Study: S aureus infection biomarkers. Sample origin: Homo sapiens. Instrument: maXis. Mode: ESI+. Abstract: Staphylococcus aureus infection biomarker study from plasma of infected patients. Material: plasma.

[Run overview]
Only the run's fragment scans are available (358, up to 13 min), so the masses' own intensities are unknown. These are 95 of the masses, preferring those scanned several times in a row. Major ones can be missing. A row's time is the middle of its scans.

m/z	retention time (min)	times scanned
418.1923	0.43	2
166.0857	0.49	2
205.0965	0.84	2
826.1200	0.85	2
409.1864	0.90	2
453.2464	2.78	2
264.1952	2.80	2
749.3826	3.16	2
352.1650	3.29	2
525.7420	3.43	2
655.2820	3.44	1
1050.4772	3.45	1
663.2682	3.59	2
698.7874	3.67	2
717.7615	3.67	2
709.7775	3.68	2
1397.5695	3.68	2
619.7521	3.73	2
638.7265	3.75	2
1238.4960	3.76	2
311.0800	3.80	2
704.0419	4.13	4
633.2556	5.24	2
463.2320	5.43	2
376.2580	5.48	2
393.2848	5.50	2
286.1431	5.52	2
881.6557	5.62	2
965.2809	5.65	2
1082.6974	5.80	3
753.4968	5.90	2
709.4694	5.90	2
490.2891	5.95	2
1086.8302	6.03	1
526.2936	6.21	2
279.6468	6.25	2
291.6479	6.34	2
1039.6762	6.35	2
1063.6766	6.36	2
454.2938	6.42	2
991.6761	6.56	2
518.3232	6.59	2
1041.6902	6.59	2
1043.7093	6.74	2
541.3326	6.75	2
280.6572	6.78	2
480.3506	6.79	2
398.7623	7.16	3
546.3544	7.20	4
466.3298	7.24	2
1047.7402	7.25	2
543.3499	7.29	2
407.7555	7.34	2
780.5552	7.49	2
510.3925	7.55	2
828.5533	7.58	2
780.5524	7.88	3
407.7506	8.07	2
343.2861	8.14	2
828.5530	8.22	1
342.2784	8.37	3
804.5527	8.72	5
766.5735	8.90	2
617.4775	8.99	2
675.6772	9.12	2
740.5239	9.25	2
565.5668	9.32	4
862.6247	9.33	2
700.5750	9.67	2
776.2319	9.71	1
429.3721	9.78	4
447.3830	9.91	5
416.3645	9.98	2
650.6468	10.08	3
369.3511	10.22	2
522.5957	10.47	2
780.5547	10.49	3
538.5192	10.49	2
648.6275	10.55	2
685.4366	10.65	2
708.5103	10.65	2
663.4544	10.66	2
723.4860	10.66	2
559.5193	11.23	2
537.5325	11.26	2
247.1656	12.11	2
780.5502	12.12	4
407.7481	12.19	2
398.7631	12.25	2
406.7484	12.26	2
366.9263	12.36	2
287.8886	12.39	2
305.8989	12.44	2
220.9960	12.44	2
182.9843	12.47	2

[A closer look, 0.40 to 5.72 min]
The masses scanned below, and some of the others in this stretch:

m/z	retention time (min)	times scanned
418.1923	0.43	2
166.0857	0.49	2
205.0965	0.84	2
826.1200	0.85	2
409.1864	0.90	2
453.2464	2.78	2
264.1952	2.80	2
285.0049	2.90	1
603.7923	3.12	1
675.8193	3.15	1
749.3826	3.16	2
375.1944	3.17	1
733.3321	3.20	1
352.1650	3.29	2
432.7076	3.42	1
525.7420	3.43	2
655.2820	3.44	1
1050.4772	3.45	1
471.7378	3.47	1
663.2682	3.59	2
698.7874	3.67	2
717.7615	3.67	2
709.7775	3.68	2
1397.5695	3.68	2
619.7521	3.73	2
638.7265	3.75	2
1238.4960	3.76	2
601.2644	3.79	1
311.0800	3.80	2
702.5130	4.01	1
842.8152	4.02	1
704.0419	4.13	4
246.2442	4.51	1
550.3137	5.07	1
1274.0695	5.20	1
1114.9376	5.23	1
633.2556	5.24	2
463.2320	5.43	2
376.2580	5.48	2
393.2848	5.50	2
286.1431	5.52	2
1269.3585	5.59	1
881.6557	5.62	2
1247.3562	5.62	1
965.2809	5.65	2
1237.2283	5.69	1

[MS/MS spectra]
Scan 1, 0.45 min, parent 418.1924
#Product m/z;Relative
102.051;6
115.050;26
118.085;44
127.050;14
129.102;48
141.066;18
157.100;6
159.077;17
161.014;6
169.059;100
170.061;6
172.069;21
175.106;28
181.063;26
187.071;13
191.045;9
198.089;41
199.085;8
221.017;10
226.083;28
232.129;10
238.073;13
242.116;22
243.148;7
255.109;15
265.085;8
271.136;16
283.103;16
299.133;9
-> Ion C16H28N5O8+, likely [M+H]+ of C16H27N5O8; structure open. Estimated probability 0.97.
Annotated peaks: 299.133 C12H19N4O5+ loss of C4H9NO3 | 283.103 C11H15N4O5+ loss of C5H13NO3 | 271.136 C10H23O8+ loss of C6H5N5 | 243.148 C15H19N2O+ | 232.129 C9H18N3O4+ loss of C7H10N2O4 | 199.085 C12H11N2O+ | 191.045 C9H7N2O3+ | 187.071 C7H11N2O4+ | 175.106 C7H15N2O3+ | 169.059 C7H9N2O3+ | 159.077 C6H11N2O3+ | 157.100 C12H13+ | 141.066 C6H9N2O2+ | 129.102 C6H13N2O+ | 127.050 C5H7N2O2+ | 118.085 C5H12NO2+ | 115.050 C4H7N2O2+
Ranked candidates for C16H27N5O8 [M+H]+: CC(C)C(NC(=O)CNC(=O)CNC(=O)CNC(=O)C(N)CCC(=O)O)C(=O)O (in silico), p=0.22 | none of these, p=0.78

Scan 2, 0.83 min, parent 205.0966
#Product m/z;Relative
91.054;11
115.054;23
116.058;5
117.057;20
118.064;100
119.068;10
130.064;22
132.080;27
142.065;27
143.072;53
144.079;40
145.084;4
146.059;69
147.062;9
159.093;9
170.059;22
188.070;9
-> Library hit: Tryptophan; C11H12N2O2; [M+H]+; NC(Cc1c[nH]c2ccccc12)C(=O)O. Regioisomers cannot be ruled out by MS2.
Annotated peaks: 188.070 C11H10NO2+ loss of NH3 | 170.059 C11H8NO+ loss of H2O + NH3 | 159.093 C10H11N2+ tryptophan immonium | 146.059 C9H8NO+ loss of C2H5NO | 144.079 C10H10N+ loss of CH3NO2 | 142.065 C10H8N+ loss of CH5NO2 | 132.080 C9H10N+ from *Cc1c[nH]c2ccccc12 | 130.064 C9H8N+ indolylmethyl (quinolinium) | 118.064 C8H8N+ from *c1c[nH]c2ccccc12 | 115.054 C9H7+ loss of C2H6N2O2 | 91.054 C7H7+ loss of C4H6N2O2

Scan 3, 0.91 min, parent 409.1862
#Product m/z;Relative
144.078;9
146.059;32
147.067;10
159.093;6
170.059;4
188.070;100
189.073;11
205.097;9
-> Composition C22H25N4O4+; not identified further. Estimated probability 0.99.
Annotated peaks: 205.097 C11H13N2O2+ | 188.070 C11H10NO2+ | 170.059 C11H8NO+ | 147.067 C7H7N4+ | 146.059 C9H8NO+

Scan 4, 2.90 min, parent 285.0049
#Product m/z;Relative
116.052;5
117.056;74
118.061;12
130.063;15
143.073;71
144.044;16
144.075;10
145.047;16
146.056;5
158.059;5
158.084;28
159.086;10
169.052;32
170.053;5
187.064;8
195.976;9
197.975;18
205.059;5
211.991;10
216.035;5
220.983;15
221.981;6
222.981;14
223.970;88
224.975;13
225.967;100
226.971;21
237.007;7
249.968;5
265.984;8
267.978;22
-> Reads as metal adduct ion. Estimated probability 0.60.

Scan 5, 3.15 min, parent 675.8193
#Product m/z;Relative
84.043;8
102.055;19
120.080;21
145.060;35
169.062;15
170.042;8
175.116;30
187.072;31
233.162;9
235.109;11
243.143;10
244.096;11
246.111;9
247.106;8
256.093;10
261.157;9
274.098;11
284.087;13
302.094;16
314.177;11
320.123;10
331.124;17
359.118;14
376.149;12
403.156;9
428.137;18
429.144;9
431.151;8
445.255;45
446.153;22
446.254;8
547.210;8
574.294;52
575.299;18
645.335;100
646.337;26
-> Small ions: 102.055 C4H8NO2+.

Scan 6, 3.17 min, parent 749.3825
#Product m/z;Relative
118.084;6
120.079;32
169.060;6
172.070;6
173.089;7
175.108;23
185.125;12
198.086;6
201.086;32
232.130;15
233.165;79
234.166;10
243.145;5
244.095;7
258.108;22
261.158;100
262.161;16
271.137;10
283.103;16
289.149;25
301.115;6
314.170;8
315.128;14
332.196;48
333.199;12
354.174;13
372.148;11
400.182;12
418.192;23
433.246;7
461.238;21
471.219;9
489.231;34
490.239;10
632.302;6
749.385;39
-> Ion C34H53N8O11+, likely [M+H]+ of C34H52N8O11; structure open. Estimated probability 0.77.
Annotated peaks: 749.385 C34H53N8O11+ (precursor) | 332.196 C18H26N3O3+ | 243.145 C10H19N4O3+ | 233.165 C14H21N2O+ | 198.086 C8H12N3O3+ | 175.108 C7H15N2O3+ | 172.070 C6H10N3O3+ | 169.060 C7H9N2O3+ | 120.079 C8H10N+

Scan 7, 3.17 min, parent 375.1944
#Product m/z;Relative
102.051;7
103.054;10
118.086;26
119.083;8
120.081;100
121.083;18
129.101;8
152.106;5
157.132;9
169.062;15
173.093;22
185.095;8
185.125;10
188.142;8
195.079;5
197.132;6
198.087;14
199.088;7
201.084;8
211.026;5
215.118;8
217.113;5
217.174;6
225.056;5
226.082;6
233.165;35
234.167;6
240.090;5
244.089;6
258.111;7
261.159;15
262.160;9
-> Small ions: 120.081 C8H10N+, 118.086 C5H12NO2+, 103.054 C8H7+. Commonly read as 120.081 (phenylalanine immonium), though other structures fit.

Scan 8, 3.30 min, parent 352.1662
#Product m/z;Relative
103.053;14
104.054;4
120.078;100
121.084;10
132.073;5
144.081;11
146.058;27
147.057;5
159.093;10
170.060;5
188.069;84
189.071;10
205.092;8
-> Formula C20H21N3O3, ion [M+H]+. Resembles H-phe-trp-oh (NC(Cc1ccccc1)C(=O)NC(Cc1c[nH]c2ccccc12)C(=O)O) but not peak for peak; possibly an isomer.
Annotated peaks: 188.069 C11H10NO2+ loss of C9H12N2O | 146.058 C9H8NO+ | 103.053 C8H7+

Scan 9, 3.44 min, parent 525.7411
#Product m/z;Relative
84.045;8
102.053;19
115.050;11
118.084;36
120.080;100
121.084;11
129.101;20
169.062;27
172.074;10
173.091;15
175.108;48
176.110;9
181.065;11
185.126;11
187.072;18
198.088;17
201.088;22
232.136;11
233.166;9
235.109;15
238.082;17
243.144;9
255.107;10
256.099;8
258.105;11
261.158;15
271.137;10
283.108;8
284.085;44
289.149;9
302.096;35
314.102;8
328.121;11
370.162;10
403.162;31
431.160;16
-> Small ions: 120.080 C8H10N+, 118.084 C5H12NO2+, 102.053 C4H8NO2+, 84.045 C4H6NO+. Commonly read as 120.080 (phenylalanine immonium), though other structures fit.

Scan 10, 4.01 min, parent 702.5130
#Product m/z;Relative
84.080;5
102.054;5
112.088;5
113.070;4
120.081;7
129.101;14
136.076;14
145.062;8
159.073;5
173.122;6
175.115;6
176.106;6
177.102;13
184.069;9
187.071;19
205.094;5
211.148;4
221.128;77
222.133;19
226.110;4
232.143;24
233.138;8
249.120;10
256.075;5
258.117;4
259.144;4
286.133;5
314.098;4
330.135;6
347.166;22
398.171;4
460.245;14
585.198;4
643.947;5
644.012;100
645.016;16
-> Small ions: 120.081 C8H10N+, 102.054 C4H8NO2+.

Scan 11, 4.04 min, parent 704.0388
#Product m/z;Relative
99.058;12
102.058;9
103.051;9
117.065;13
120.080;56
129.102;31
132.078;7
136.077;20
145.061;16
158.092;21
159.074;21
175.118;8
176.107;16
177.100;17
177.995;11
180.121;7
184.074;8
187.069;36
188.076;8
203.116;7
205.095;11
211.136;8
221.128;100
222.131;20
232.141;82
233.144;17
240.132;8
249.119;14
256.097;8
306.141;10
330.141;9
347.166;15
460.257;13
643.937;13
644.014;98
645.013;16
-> Best formula C19H21ClF3N3O20 as [M+H]+; not identified further.
Annotated peaks: 203.116 C12H15N2O+ | 188.076 C5H13ClF2N3+ | 180.121 C7H18NO4+ | 177.100 C10H13N2O+ | 158.092 C6H12N3O2+ | 145.061 C5H9N2O3+ | 136.077 C5H11FNO2+ | 129.102 C6H13N2O+ | 120.080 C8H10N+ | 117.065 C4H9N2O2+ | 103.051 C3H7N2O2+

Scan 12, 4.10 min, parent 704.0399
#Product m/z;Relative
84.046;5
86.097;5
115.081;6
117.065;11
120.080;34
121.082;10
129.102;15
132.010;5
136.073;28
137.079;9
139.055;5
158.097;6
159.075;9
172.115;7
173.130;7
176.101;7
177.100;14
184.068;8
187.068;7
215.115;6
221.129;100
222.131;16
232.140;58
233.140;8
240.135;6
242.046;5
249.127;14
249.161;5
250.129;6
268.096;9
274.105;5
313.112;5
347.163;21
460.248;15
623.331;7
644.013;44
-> Losses from the precursor: C2H4O2 to 644.013. Small ions: 158.097 C11H12N+, 84.046 C4H6NO+.

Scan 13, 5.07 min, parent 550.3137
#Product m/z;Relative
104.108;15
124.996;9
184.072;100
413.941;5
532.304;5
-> Ion C26H49NO9P+, likely [M+H]+ of C26H48NO9P; structure open. Estimated probability 0.84. Likely class: Glycerophospholipids.
Annotated peaks: 532.304 C26H47NO8P+ loss of H2O

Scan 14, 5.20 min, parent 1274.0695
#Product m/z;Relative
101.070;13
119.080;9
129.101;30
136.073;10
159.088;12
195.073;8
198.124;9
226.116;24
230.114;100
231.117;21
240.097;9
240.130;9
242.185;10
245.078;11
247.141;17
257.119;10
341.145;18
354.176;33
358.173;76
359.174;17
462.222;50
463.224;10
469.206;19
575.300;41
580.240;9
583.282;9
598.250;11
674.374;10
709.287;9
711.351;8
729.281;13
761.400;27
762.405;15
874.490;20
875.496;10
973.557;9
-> Small ions: 119.080 C4H11N2O2+, 101.070 C4H9N2O+.

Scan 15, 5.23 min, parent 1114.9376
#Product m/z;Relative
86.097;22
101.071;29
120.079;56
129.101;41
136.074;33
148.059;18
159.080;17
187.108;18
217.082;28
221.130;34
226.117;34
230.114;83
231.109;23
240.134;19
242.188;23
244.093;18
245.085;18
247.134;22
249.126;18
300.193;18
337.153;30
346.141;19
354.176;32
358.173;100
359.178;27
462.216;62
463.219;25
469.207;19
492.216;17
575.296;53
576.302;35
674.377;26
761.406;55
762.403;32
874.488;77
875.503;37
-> Small ions: 101.071 C4H9N2O+, 86.097 C5H12N+. Commonly read as 86.097 (leucine or isoleucine immonium), though other structures fit.

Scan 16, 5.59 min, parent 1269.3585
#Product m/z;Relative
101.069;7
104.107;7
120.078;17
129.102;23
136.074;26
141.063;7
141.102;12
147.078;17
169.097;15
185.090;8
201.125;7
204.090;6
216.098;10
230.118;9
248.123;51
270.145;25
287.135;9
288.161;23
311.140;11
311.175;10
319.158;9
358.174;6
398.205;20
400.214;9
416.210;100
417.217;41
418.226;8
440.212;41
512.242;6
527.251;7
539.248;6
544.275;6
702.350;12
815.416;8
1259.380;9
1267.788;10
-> Small ions: 104.107 C5H14NO+, 101.069 C4H9N2O+.

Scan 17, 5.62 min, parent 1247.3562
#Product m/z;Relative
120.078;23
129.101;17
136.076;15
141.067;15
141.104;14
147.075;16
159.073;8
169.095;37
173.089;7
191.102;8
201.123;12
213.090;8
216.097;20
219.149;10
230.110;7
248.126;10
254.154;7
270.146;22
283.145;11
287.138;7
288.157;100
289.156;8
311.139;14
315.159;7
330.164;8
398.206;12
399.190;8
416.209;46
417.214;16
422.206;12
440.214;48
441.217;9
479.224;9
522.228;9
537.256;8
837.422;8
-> Small ions: 147.075 C5H11N2O3+.

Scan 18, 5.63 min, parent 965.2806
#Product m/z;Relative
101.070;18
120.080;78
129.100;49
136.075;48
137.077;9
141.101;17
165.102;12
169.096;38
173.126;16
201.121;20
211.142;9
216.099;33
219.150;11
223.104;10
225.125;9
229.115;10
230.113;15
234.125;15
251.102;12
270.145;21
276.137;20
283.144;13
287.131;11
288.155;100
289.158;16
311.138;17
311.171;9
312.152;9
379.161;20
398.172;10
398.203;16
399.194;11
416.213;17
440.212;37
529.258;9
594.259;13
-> Small ions: 101.070 C4H9N2O+.

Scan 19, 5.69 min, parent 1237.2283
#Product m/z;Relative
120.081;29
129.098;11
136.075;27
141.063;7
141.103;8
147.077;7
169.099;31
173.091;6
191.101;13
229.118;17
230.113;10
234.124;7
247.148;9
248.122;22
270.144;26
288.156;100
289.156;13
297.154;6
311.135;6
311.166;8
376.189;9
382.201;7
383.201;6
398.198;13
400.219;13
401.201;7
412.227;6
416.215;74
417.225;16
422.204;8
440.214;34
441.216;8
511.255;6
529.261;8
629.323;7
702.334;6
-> Small ions: 141.103 C7H13N2O+, 120.081 C8H10N+. Commonly read as 120.081 (phenylalanine immonium), though other structures fit.

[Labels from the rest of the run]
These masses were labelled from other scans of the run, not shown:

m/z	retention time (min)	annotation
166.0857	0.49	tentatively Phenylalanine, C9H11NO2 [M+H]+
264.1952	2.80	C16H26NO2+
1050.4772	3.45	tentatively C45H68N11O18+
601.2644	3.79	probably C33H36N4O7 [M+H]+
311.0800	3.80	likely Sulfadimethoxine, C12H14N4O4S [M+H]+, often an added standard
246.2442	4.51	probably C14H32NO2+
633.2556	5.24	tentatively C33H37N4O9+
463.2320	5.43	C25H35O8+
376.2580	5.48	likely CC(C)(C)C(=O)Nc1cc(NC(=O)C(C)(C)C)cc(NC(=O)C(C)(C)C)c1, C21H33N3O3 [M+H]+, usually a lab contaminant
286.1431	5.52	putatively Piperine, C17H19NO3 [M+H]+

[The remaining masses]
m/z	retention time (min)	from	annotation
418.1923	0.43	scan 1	probably C16H27N5O8 [M+H]+
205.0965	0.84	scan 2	putatively Tryptophan, C11H12N2O2 [M+H]+
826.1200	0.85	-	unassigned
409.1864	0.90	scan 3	C22H25N4O4+
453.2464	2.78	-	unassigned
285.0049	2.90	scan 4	probably a metal adduct ion
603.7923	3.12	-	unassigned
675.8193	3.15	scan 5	unassigned
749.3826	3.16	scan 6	probably C34H52N8O11 [M+H]+
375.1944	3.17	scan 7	unassigned
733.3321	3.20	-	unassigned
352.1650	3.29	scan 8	tentatively H-phe-trp-oh or an isomer, C20H21N3O3 [M+H]+
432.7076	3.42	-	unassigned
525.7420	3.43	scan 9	unassigned
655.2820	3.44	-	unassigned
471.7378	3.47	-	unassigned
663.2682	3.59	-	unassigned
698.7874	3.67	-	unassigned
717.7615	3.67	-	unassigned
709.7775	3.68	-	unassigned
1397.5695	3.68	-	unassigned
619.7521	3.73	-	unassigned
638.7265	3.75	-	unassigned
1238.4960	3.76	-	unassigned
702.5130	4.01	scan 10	unassigned
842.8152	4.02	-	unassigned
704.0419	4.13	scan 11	probably C19H21ClF3N3O20 [M+H]+
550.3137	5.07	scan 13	probably C26H48NO9P [M+H]+
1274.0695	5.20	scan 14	unassigned
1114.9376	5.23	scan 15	unassigned
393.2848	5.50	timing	probably [M+NH4]+ of the molecule that gives 376.2580 (C21H33N3O3), usually a lab contaminant
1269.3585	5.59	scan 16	unassigned
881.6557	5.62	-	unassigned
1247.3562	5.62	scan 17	unassigned
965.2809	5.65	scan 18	unassigned
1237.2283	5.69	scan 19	unassigned

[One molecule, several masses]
- At 5.48 min, 2 masses probably come from one molecule, likely CC(C)(C)C(=O)Nc1cc(NC(=O)C(C)(C)C)cc(NC(=O)C(C)(C)C)c1 (C21H33N3O3), usually a lab contaminant: 376.2580 [M+H]+ and 393.2848 [M+NH4]+.